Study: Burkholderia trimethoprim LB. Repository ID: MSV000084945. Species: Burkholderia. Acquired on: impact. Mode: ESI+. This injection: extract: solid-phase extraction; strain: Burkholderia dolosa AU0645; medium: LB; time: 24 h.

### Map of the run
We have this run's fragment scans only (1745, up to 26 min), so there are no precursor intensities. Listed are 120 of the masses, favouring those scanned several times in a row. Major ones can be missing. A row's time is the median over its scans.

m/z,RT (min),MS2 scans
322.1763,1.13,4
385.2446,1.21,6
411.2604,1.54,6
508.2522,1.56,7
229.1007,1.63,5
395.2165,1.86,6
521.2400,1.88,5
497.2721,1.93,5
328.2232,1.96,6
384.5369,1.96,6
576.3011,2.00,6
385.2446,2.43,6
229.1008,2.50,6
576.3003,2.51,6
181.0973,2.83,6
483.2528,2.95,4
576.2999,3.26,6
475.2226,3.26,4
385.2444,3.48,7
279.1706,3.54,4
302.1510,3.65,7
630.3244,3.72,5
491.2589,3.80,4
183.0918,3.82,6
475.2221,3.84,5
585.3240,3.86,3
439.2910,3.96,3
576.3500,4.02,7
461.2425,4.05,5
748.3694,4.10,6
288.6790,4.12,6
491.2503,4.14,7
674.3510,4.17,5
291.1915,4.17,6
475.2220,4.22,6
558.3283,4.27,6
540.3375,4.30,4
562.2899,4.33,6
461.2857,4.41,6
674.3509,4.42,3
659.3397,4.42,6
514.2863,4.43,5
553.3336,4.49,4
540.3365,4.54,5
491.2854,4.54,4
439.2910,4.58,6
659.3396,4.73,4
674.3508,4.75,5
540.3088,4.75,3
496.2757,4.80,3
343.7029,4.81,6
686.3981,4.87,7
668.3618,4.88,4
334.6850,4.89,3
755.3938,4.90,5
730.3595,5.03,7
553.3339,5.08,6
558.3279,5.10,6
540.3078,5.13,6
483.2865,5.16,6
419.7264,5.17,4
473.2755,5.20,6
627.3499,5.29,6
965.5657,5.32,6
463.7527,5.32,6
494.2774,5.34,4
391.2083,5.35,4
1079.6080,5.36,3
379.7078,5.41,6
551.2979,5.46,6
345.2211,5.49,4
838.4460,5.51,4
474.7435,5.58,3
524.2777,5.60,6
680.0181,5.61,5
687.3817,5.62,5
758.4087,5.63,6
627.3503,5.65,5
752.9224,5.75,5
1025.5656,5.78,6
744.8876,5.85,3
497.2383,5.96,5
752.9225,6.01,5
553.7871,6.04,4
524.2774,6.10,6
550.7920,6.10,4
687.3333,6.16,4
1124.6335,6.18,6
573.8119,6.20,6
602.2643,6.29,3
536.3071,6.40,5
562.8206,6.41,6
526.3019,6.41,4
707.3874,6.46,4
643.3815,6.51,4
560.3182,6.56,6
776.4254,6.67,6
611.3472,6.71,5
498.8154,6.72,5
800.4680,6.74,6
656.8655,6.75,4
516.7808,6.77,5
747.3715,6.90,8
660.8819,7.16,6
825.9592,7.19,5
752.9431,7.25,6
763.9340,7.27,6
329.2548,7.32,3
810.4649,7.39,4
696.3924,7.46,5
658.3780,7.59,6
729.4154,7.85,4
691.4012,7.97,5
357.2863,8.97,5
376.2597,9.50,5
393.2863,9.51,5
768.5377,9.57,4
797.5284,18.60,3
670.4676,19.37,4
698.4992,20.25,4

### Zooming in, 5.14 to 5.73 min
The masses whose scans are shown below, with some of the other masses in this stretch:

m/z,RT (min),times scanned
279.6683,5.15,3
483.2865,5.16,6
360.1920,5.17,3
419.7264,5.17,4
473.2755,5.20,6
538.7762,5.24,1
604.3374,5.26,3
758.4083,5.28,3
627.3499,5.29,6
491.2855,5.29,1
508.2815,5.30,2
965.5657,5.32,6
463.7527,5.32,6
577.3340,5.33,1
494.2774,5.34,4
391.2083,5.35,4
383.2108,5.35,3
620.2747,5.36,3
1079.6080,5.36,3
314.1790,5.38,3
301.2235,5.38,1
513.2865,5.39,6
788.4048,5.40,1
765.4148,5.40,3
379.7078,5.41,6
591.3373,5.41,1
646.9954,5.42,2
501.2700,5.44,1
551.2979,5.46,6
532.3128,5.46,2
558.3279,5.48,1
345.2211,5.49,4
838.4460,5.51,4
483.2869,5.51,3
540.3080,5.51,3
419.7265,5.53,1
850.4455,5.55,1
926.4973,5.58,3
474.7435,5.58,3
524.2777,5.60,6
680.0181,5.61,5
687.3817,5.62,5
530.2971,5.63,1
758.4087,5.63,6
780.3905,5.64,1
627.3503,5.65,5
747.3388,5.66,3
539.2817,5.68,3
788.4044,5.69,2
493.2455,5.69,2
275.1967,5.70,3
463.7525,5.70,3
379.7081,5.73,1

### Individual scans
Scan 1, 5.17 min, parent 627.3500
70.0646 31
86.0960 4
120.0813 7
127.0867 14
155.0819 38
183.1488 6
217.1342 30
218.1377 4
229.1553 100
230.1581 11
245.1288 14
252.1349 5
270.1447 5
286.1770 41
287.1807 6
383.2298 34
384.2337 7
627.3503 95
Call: [M+H]+ of C32H46N6O7; probably Isoleucine, L-prolyl-phenylalanyl-prolylglycyl-prolyl-, CCC(C)C(NC(=O)C1CCCN1C(=O)CNC(=O)C1CCCN1C(=O)C(Cc1ccccc1)NC(=O)C1CCCN1)C(=O)O or a near isomer. Confidence 0.70. Likely class: Polypeptides.
Peak formulas, by exact mass: 70.0646 C4H8N+ | 86.0960 C5H12N+ | 127.0867 C6H11N2O+ | 155.0819 C7H11N2O2+ | 183.1488 C10H19N2O+ | 217.1342 C13H17N2O+ | 229.1553 C11H21N2O3+ | 245.1288 C14H17N2O2+ | 252.1349 C12H18N3O3+ | 270.1447 C12H20N3O4+ | 286.1770 C13H24N3O4+ | 383.2298 C18H31N4O5+ | 627.3503 C32H47N6O7+ precursor

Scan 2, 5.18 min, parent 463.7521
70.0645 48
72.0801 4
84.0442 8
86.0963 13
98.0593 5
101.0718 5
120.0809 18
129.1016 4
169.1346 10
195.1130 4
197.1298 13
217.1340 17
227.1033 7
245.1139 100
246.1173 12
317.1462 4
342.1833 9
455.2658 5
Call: Small ions: 86.0963 C5H12N+, 84.0442 C4H6NO+.

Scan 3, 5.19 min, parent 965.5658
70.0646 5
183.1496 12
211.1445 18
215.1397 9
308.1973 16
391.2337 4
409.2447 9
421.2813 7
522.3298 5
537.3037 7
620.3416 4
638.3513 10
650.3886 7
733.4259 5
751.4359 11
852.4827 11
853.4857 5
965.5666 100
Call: [M+H]+ of C45H76N10O13; a weak lead is CCC(C)C(N)C(=O)N1CCCC1C(=O)N1CCCC1C(=O)NC(CC(C)C)C(=O)NC(C(=O)NC(CCC(N)=O)C(=O)NC(C(=O)N1CCCC1C(=O)NC(C(=O)O)C(C)C)C(C)O)C(C)O or something close to it. Confidence 0.52.
Peak formulas, by exact mass: 70.0646 C4H8N+ | 183.1496 C10H19N2O+ | 211.1445 C11H19N2O2+ | 215.1397 C10H19N2O3+ | 308.1973 C16H26N3O3+ | 409.2447 C20H33N4O5+ | 852.4827 C39H66N9O12+ | 965.5666 C45H77N10O13+ precursor

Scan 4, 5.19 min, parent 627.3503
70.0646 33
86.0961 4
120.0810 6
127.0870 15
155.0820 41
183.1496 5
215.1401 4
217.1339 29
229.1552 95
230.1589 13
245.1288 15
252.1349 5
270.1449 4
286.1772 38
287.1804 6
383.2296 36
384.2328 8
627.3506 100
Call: [M+H]+ of C32H46N6O7; probably Isoleucine, L-prolyl-phenylalanyl-prolylglycyl-prolyl-, CCC(C)C(NC(=O)C1CCCN1C(=O)CNC(=O)C1CCCN1C(=O)C(Cc1ccccc1)NC(=O)C1CCCN1)C(=O)O or a near isomer. Confidence 0.70.
Peak formulas, by exact mass: 70.0646 C4H8N+ | 86.0961 C5H12N+ | 127.0870 C6H11N2O+ | 155.0820 C7H11N2O2+ | 183.1496 C10H19N2O+ | 217.1339 C13H17N2O+ | 229.1552 C11H21N2O3+ | 245.1288 C14H17N2O2+ | 252.1349 C12H18N3O3+ | 270.1449 C12H20N3O4+ | 383.2296 C18H31N4O5+ | 627.3506 C32H47N6O7+ precursor

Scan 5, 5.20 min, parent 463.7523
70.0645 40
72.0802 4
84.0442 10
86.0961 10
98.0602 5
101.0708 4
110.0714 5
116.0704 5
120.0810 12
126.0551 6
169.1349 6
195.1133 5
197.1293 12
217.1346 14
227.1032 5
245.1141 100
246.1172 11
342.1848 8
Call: Small ions: 126.0551 C6H8NO2+, 110.0714 C5H8N3+, 86.0961 C5H12N+, 84.0442 C4H6NO+.

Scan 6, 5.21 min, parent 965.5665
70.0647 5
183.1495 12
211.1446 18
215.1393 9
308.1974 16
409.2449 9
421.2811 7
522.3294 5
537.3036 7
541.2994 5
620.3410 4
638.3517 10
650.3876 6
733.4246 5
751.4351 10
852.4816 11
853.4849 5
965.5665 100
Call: [M+H]+ of C45H76N10O13; a weak lead is CCC(C)C(N)C(=O)N1CCCC1C(=O)N1CCCC1C(=O)NC(CC(C)C)C(=O)NC(C(=O)NC(CCC(N)=O)C(=O)NC(C(=O)N1CCCC1C(=O)NC(C(=O)O)C(C)C)C(C)O)C(C)O or something close to it. Confidence 0.52.
Peak formulas, by exact mass: 70.0647 C4H8N+ | 183.1495 C10H19N2O+ | 211.1446 C11H19N2O2+ | 215.1393 C10H19N2O3+ | 308.1974 C16H26N3O3+ | 620.3410 C29H46N7O8+ | 751.4351 C35H59N8O10+ | 852.4816 C39H66N9O12+ | 965.5665 C45H77N10O13+ precursor

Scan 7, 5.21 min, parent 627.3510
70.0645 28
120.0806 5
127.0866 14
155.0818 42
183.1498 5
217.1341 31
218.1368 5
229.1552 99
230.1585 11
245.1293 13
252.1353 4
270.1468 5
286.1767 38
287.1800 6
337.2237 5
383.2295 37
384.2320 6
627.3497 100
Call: [M+H]+ of C32H46N6O7; probably Isoleucine, L-prolyl-phenylalanyl-prolylglycyl-prolyl-, CCC(C)C(NC(=O)C1CCCN1C(=O)CNC(=O)C1CCCN1C(=O)C(Cc1ccccc1)NC(=O)C1CCCN1)C(=O)O or a near isomer. Confidence 0.70. Likely class: Polypeptides.
Peak formulas, by exact mass: 70.0645 C4H8N+ | 127.0866 C6H11N2O+ | 155.0818 C7H11N2O2+ | 183.1498 C10H19N2O+ | 217.1341 C13H17N2O+ | 229.1552 C11H21N2O3+ | 245.1293 C14H17N2O2+ | 286.1767 C13H24N3O4+ | 337.2237 C17H29N4O3+ | 383.2295 C18H31N4O5+ | 627.3497 C32H47N6O7+ precursor

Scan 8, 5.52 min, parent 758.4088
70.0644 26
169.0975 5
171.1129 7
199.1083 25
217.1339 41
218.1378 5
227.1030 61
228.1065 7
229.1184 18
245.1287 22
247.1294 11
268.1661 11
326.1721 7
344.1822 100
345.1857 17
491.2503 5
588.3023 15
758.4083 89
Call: C37H56N7O10+; most likely C37H55N7O10 as [M+H]+. No structure assigned. Confidence 0.86.
Peak formulas, by exact mass: 70.0644 C4H8N+ | 169.0975 C8H13N2O2+ | 171.1129 C8H15N2O2+ | 199.1083 C9H15N2O3+ | 217.1339 C13H17N2O+ | 229.1184 C10H17N2O4+ | 245.1287 C14H17N2O2+ | 268.1661 C13H22N3O3+ | 326.1721 C16H20N7O+ | 491.2503 C24H35N4O7+ | 588.3023 C29H42N5O8+ | 758.4083 C37H56N7O10+ precursor
Candidates for C37H55N7O10 [M+H]+, with the chance of each: CC(NC(=O)C(N)C(C)C)C(=O)N1CCCC1C(=O)NC(Cc1ccccc1)C(=O)N1CCCC1C(=O)NC(CCC(=O)O)C(=O)NC(C(=O)O)C(C)C (in silico): 22% | other: 78%

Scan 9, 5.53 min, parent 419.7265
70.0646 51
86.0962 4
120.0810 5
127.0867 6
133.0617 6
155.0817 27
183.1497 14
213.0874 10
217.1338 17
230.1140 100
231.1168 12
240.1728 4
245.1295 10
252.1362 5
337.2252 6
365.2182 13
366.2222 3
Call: Small ions: 155.0817 C7H11N2O2+, 127.0867 C6H11N2O+.

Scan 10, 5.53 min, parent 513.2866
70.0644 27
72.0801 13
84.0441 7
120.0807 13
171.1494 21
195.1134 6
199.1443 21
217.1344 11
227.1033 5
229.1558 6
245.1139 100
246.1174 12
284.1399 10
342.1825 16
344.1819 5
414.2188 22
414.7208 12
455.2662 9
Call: Small ions: 171.1494 C9H19N2O+, 84.0441 C4H6NO+.

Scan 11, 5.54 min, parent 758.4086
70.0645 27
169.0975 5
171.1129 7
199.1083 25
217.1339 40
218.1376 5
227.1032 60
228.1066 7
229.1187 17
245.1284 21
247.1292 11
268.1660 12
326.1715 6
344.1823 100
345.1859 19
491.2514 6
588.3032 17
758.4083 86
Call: C37H56N7O10+; most likely C37H55N7O10 as [M+H]+. No structure assigned. Confidence 0.86. Likely class: Carboxylic acids and derivatives.
Peak formulas, by exact mass: 70.0645 C4H8N+ | 169.0975 C8H13N2O2+ | 171.1129 C8H15N2O2+ | 199.1083 C9H15N2O3+ | 217.1339 C13H17N2O+ | 245.1284 C14H17N2O2+ | 247.1292 C10H19N2O5+ | 268.1660 C13H22N3O3+ | 588.3032 C29H42N5O8+ | 758.4083 C37H56N7O10+ precursor
Candidates for C37H55N7O10 [M+H]+, with the chance of each: CC(NC(=O)C(N)C(C)C)C(=O)N1CCCC1C(=O)NC(Cc1ccccc1)C(=O)N1CCCC1C(=O)NC(CCC(=O)O)C(=O)NC(C(=O)O)C(C)C (in silico): 22% | other: 78%

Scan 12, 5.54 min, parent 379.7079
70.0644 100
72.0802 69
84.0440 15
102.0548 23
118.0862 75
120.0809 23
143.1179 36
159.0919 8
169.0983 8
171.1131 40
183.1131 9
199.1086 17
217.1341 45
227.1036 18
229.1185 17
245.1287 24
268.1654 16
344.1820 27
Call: Small ions: 171.1131 C8H15N2O2+, 159.0919 C10H11N2+, 143.1179 C7H15N2O+, 118.0862 C5H12NO2+, 102.0548 C4H8NO2+, 84.0440 C4H6NO+. Possible markers: 84.0440 (glutamate or glutamine fragment).

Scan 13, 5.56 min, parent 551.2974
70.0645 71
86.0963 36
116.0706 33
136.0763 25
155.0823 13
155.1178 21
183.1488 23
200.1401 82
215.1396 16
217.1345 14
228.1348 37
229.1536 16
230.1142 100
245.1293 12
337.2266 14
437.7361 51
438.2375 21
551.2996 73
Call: Small ions: 155.1178 C8H15N2O+, 116.0706 C5H10NO2+, 86.0963 C5H12N+. Possible markers: 86.0963 (leucine or isoleucine immonium).

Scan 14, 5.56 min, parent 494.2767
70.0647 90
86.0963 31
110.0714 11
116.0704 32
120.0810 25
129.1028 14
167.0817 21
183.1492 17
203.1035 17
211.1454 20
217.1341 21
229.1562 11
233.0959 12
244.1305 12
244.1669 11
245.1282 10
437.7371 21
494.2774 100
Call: Best ion formula, uncertain: C27H36N5O4+. Another ion of the same compound would help confirm this. Confidence 0.66.
Peak formulas, by exact mass: 70.0647 C4H8N+ | 86.0963 C5H12N+ | 110.0714 C5H8N3+ | 116.0704 C5H10NO2+ | 129.1028 C6H13N2O+ | 167.0817 C8H11N2O2+ | 183.1492 C10H19N2O+ | 203.1035 C8H15N2O4+ | 217.1341 C13H17N2O+ | 233.0959 C17H13O+ | 245.1282 C14H17N2O2+ | 494.2774 C27H36N5O4+ precursor

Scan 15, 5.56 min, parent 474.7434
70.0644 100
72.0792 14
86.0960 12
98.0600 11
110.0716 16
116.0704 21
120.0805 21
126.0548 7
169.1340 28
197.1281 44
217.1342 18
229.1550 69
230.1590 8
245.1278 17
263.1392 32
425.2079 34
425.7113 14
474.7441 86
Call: Small ions: 169.1340 C9H17N2O+, 126.0548 C6H8NO2+, 116.0704 C5H10NO2+, 110.0716 C5H8N3+, 98.0600 C5H8NO+, 86.0960 C5H12N+. Possible markers: 110.0716 (histidine immonium).

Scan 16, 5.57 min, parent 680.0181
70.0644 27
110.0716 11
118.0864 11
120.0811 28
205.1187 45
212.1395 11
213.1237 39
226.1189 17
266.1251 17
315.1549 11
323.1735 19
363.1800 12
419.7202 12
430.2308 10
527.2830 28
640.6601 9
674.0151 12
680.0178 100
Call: Small ions: 118.0864 C5H12NO2+, 110.0716 C5H8N3+. Possible markers: 110.0716 (histidine immonium).

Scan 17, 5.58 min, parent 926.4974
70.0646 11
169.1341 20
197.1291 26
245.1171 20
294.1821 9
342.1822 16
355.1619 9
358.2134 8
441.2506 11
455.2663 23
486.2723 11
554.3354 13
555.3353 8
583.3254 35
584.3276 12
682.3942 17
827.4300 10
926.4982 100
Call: Best ion formula, uncertain: C45H68N9O12+. Confidence 0.70.
Peak formulas, by exact mass: 70.0646 C4H8N+ | 169.1341 C9H17N2O+ | 197.1291 C10H17N2O2+ | 245.1171 C15H17O3+ | 294.1821 C15H24N3O3+ | 342.1822 C19H24N3O3+ | 358.2134 C20H28N3O3+ | 555.3353 C22H47N6O10+ | 827.4300 C40H59N8O11+ | 926.4982 C45H68N9O12+ precursor
Candidates for C45H67N9O12 [M+H]+, with the chance of each: CCC(C)C(NC(=O)C(Cc1ccccc1)NC(=O)C1CCCN1C(=O)C1CCCN1C(=O)C(N)C(C)C)C(=O)NC(CCC(N)=O)C(=O)N1CCCC1C(=O)NC(CCC(=O)O)C(=O)O: 11% | CC(C)CC(NC(=O)C(Cc1ccccc1)NC(=O)C1CCCN1C(=O)C1CCCN1C(=O)C(N)C(C)C)C(=O)NC(CCC(N)=O)C(=O)N1CCCC1C(=O)NC(CCC(=O)O)C(=O)O (in silico): 3% | other: 86%

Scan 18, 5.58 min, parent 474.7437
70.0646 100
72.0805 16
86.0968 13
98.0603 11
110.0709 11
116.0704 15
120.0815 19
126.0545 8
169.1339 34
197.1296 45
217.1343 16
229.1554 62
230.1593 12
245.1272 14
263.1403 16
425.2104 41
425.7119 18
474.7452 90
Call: Small ions: 169.1339 C9H17N2O+, 116.0704 C5H10NO2+, 110.0709 C5H8N3+, 98.0603 C5H8NO+, 86.0968 C5H12N+, 72.0805 C4H10N+.

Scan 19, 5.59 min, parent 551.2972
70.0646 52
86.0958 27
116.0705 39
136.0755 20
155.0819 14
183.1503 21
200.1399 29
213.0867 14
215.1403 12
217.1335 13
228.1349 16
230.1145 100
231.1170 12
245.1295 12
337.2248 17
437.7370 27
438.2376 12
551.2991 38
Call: Small ions: 155.0819 C7H11N2O2+, 136.0755 C8H10NO+, 116.0705 C5H10NO2+. Possible markers: 136.0755 (tyrosine immonium).

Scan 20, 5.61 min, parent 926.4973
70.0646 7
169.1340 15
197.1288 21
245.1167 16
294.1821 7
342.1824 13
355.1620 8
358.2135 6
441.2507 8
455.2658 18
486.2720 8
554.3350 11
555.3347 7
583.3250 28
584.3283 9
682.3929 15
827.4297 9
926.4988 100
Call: Best ion formula, uncertain: C45H68N9O12+. Confidence 0.70.
Peak formulas, by exact mass: 70.0646 C4H8N+ | 169.1340 C9H17N2O+ | 197.1288 C10H17N2O2+ | 245.1167 C15H17O3+ | 294.1821 C15H24N3O3+ | 342.1824 C21H26O4+• | 827.4297 C40H59N8O11+ | 926.4988 C45H68N9O12+ precursor
Candidates for C45H67N9O12 [M+H]+, with the chance of each: CCC(C)C(NC(=O)C(Cc1ccccc1)NC(=O)C1CCCN1C(=O)C1CCCN1C(=O)C(N)C(C)C)C(=O)NC(CCC(N)=O)C(=O)N1CCCC1C(=O)NC(CCC(=O)O)C(=O)O: 11% | CC(C)CC(NC(=O)C(Cc1ccccc1)NC(=O)C1CCCN1C(=O)C1CCCN1C(=O)C(N)C(C)C)C(=O)NC(CCC(N)=O)C(=O)N1CCCC1C(=O)NC(CCC(=O)O)C(=O)O (in silico): 3% | other: 86%

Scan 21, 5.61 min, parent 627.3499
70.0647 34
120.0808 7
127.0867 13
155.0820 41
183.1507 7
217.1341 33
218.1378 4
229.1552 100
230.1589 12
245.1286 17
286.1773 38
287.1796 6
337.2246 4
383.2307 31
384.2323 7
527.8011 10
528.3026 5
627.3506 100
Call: [M+H]+ of C32H46N6O7; a weak lead is Isoleucine, L-prolyl-phenylalanyl-prolylglycyl-prolyl-, CCC(C)C(NC(=O)C1CCCN1C(=O)CNC(=O)C1CCCN1C(=O)C(Cc1ccccc1)NC(=O)C1CCCN1)C(=O)O or something close to it. Confidence 0.70. Likely class: Polypeptides.
Peak formulas, by exact mass: 70.0647 C4H8N+ | 127.0867 C6H11N2O+ | 155.0820 C7H11N2O2+ | 217.1341 C13H17N2O+ | 229.1552 C11H21N2O3+ | 245.1286 C14H17N2O2+ | 627.3506 C32H47N6O7+ precursor

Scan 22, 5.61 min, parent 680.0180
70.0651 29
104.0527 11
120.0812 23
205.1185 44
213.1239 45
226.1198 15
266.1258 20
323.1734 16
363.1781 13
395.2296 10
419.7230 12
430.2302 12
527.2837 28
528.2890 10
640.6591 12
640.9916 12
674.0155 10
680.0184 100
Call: Small ions: 70.0651 C4H8N+. Possible markers: 70.0651 (proline immonium).

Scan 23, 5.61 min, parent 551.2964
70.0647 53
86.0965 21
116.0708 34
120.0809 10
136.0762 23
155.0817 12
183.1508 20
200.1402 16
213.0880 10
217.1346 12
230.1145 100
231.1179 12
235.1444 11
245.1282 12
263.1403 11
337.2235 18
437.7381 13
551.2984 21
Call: Small ions: 155.0817 C7H11N2O2+, 136.0762 C8H10NO+, 116.0708 C5H10NO2+, 86.0965 C5H12N+, 70.0647 C4H8N+. Possible markers: 136.0762 (tyrosine immonium), 86.0965 (leucine or isoleucine immonium), 70.0647 (proline immonium).

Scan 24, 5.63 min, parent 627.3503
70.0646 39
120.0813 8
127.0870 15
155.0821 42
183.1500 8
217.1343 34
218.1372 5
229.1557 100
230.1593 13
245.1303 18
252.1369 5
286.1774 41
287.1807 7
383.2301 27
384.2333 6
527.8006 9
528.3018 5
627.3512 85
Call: Composition C32H47N6O7+; not identified further. Confidence 0.92.
Peak formulas, by exact mass: 70.0646 C4H8N+ | 127.0870 C6H11N2O+ | 155.0821 C7H11N2O2+ | 183.1500 C10H19N2O+ | 217.1343 C13H17N2O+ | 627.3512 C32H47N6O7+ precursor

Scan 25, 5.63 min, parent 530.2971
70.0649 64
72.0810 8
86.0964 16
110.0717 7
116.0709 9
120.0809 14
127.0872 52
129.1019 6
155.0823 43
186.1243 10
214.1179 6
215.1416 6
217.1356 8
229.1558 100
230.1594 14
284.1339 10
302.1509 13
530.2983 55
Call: C27H40N5O6+; most likely C27H39N5O6 as [M+H]+. No structure assigned. Confidence 0.97.
Peak formulas, by exact mass: 70.0649 C4H8N+ | 72.0810 C4H10N+ | 86.0964 C5H12N+ | 110.0717 C5H8N3+ | 116.0709 C5H10NO2+ | 127.0872 C6H11N2O+ | 129.1019 C6H13N2O+ | 155.0823 C7H11N2O2+ | 186.1243 C8H16N3O2+ | 214.1179 C9H16N3O3+ | 530.2983 C27H40N5O6+ precursor
Candidates for C27H39N5O6 [M+H]+, with the chance of each: CCC(C)C(NC(=O)C1CCCN1C(=O)C(Cc1ccccc1)NC(=O)C1CCCN1C(=O)CN)C(=O)O: 49% | CC(C)CC(NC(=O)C1CCCN1C(=O)C(Cc1ccccc1)NC(=O)C1CCCN1C(=O)CN)C(=O)O: 21% | other: 30%

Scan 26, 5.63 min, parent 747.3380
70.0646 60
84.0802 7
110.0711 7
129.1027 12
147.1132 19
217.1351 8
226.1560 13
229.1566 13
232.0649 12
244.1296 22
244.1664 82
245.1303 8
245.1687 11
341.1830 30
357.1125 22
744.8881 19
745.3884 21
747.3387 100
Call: Small ions: 147.1132 C6H15N2O2+, 129.1027 C6H13N2O+, 110.0711 C5H8N3+, 70.0646 C4H8N+. Possible markers: 70.0646 (proline immonium).

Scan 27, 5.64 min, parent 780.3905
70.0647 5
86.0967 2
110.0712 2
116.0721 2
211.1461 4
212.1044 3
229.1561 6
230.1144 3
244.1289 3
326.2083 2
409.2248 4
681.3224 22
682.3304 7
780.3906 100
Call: Appears at about the same time as scan 8, and the two masses fit one molecule, C37H55N7O10, as [M+H]+ there and [M+Na]+ here. The ion is then C37H55N7NaO10+.
Peak formulas, by exact mass: 70.0647 C4H8N+ | 86.0967 C5H12N+ | 110.0712 C5H8N3+ | 212.1044 C12H15NNaO+ | 229.1561 C14H22NaO+ | 409.2248 C26H30N2NaO+ | 780.3906 C37H55N7NaO10+ precursor

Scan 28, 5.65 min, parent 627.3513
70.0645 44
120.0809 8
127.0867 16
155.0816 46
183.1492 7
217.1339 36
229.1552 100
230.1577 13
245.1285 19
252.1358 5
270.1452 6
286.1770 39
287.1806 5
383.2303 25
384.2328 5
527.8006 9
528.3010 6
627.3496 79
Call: [M+H]+ of C32H46N6O7; a weak lead is Isoleucine, L-prolyl-phenylalanyl-prolylglycyl-prolyl-, CCC(C)C(NC(=O)C1CCCN1C(=O)CNC(=O)C1CCCN1C(=O)C(Cc1ccccc1)NC(=O)C1CCCN1)C(=O)O or something close to it. Confidence 0.68.
Peak formulas, by exact mass: 70.0645 C4H8N+ | 127.0867 C6H11N2O+ | 155.0816 C7H11N2O2+ | 183.1492 C10H19N2O+ | 217.1339 C13H17N2O+ | 229.1552 C11H21N2O3+ | 245.1285 C14H17N2O2+ | 270.1452 C12H20N3O4+ | 286.1770 C13H24N3O4+ | 383.2303 C20H33NO6+• | 627.3496 C32H47N6O7+ precursor

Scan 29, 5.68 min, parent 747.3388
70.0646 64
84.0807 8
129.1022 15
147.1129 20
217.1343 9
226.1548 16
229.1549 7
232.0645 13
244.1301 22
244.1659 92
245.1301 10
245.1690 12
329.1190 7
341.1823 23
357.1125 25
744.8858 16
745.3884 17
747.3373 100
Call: Small ions: 147.1129 C6H15N2O2+, 129.1022 C6H13N2O+, 84.0807 C5H10N+.

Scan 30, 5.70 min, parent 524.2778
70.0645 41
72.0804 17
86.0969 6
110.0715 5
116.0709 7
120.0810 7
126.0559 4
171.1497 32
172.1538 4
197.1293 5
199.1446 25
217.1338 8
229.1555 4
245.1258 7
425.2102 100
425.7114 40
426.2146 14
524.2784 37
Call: Small ions: 171.1497 C9H19N2O+, 116.0709 C5H10NO2+, 86.0969 C5H12N+, 72.0804 C4H10N+.

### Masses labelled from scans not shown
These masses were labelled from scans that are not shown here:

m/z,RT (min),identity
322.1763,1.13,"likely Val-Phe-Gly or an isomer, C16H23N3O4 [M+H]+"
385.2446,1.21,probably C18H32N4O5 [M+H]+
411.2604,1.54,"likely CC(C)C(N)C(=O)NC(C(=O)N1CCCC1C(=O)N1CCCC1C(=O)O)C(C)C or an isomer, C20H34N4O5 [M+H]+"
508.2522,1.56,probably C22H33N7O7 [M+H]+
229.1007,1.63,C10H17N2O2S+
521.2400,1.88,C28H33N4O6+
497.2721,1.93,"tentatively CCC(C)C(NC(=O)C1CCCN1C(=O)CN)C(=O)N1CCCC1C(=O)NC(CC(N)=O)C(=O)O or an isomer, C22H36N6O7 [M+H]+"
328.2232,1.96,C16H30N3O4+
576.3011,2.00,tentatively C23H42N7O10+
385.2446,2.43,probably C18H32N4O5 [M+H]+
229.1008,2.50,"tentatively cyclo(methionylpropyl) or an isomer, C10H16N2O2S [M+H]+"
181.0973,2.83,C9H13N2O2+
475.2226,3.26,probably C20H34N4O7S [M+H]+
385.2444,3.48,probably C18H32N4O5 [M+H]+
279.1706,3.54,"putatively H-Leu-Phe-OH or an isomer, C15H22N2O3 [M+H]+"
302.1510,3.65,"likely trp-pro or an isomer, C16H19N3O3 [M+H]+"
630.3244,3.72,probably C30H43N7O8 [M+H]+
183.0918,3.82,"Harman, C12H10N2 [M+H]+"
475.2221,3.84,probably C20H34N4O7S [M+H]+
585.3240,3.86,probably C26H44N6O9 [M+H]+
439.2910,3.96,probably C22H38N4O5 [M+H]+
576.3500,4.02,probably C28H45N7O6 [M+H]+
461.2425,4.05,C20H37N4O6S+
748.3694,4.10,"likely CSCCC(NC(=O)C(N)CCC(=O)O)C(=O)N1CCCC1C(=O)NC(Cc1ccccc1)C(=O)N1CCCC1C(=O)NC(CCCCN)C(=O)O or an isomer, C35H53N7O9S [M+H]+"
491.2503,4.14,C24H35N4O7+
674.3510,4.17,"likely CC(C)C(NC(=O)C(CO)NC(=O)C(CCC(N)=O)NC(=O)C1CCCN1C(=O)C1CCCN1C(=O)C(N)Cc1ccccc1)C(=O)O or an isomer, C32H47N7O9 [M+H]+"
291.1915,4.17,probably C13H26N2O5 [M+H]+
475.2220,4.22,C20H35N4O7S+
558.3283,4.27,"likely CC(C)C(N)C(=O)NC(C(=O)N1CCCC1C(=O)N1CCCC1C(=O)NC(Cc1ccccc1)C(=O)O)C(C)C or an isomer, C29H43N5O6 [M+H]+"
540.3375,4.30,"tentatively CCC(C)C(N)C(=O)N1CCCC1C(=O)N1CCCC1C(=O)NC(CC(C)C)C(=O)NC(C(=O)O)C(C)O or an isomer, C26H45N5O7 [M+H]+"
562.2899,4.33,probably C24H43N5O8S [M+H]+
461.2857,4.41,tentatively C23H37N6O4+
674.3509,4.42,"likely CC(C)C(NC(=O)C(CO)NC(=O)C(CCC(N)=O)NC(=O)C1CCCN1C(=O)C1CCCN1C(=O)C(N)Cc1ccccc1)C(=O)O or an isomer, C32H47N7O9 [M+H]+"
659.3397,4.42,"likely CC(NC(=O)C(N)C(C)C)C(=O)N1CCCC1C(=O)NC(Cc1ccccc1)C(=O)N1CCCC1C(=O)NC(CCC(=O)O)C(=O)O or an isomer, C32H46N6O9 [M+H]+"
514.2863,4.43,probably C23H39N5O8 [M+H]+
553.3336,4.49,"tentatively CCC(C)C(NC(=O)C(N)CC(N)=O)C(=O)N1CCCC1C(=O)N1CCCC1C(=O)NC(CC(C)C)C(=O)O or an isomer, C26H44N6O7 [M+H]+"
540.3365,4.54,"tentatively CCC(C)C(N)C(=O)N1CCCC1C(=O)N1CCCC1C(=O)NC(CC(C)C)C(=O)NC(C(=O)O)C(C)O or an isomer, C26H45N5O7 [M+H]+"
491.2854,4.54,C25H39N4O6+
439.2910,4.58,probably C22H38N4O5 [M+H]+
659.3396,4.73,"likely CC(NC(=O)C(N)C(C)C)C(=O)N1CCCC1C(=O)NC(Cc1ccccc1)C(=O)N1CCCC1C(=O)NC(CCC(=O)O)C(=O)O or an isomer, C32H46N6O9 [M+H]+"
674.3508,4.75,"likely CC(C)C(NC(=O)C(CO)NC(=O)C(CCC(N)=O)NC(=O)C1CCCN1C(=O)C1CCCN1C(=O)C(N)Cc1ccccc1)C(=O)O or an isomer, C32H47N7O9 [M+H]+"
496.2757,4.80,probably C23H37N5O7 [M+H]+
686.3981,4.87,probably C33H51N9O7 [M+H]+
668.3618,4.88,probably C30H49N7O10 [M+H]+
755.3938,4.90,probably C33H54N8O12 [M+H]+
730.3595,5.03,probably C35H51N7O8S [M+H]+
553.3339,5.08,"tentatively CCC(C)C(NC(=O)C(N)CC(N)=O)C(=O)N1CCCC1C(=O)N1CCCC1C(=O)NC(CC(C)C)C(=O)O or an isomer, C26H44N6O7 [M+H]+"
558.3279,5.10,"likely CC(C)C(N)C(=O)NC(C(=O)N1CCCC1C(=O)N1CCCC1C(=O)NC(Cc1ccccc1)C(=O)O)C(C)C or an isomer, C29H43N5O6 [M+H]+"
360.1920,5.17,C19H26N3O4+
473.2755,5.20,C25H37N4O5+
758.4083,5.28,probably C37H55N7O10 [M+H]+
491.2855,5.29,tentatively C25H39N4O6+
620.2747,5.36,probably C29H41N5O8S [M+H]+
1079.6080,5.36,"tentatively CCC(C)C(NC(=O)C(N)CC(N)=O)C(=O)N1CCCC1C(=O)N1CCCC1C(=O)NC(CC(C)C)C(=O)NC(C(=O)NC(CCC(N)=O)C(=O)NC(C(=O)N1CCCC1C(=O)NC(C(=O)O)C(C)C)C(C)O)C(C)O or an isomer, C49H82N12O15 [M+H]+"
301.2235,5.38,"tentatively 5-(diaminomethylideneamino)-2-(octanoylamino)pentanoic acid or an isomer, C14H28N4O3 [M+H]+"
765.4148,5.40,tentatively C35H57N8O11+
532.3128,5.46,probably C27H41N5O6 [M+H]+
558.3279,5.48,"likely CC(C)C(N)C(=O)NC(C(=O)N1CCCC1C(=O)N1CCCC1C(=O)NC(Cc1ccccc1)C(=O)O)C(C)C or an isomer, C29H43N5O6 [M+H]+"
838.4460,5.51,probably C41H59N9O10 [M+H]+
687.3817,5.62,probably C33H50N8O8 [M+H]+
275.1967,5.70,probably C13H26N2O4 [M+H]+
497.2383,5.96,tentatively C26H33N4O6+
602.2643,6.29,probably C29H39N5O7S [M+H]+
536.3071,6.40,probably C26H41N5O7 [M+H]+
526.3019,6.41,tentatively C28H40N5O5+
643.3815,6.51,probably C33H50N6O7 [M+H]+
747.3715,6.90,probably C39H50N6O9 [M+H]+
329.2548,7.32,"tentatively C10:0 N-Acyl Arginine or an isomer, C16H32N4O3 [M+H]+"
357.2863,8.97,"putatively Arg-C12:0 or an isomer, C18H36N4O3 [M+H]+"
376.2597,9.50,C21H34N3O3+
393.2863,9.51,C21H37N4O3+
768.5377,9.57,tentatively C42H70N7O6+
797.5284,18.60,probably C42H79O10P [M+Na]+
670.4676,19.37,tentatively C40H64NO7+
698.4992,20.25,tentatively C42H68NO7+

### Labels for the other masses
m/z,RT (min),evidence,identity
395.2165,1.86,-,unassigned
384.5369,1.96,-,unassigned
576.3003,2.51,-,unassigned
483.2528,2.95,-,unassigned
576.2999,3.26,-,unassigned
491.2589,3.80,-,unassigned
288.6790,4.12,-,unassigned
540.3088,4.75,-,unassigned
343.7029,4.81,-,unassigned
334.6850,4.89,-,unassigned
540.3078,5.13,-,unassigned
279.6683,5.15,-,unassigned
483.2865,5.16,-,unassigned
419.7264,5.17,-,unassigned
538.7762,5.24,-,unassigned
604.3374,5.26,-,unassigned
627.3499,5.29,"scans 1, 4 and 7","likely Isoleucine, L-prolyl-phenylalanyl-prolylglycyl-prolyl- or an isomer, C32H46N6O7 [M+H]+"
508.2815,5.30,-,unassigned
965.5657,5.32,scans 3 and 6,"tentatively CCC(C)C(N)C(=O)N1CCCC1C(=O)N1CCCC1C(=O)NC(CC(C)C)C(=O)NC(C(=O)NC(CCC(N)=O)C(=O)NC(C(=O)N1CCCC1C(=O)NC(C(=O)O)C(C)C)C(C)O)C(C)O or an isomer, C45H76N10O13 [M+H]+"
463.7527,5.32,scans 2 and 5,unassigned
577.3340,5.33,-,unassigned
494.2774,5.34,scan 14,tentatively C27H36N5O4+
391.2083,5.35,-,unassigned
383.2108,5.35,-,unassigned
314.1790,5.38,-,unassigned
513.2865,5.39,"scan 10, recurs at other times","unassigned (perhaps background, or a peak's tail)"
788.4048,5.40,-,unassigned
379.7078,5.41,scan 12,unassigned
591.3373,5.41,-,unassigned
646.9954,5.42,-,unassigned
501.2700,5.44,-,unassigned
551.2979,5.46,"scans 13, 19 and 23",unassigned
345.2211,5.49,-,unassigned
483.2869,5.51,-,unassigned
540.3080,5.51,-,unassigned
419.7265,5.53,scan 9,unassigned
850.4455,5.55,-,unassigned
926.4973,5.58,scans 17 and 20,tentatively C45H68N9O12+
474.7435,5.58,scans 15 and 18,unassigned
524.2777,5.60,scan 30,unassigned
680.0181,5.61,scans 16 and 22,unassigned
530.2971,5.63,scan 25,probably C27H39N5O6 [M+H]+
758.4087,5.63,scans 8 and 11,probably C37H55N7O10 [M+H]+
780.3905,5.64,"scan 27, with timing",probably [M+Na]+ of the molecule that gives 758.4087 (C37H55N7O10)
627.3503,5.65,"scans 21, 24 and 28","tentatively Isoleucine, L-prolyl-phenylalanyl-prolylglycyl-prolyl- or an isomer, C32H46N6O7 [M+H]+"
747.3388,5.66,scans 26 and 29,unassigned
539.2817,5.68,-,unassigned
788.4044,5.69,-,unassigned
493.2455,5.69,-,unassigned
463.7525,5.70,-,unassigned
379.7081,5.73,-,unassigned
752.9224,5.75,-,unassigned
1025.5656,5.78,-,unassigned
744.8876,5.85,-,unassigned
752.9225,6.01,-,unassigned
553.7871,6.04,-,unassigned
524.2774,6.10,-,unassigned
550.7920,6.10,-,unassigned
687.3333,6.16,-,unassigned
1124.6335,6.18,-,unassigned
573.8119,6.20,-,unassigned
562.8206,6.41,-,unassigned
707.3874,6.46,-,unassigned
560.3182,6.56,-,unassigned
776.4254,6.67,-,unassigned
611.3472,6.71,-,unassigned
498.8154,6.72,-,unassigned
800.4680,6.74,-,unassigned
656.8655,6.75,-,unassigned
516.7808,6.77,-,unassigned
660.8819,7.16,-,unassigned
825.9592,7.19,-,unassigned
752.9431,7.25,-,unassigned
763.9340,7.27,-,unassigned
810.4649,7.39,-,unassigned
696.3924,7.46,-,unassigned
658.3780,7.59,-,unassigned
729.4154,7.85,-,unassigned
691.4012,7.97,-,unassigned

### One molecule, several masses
- At 5.63 min, 2 masses probably come from one molecule, C37H55N7O10: 758.4087 [M+H]+ and 780.3905 [M+Na]+.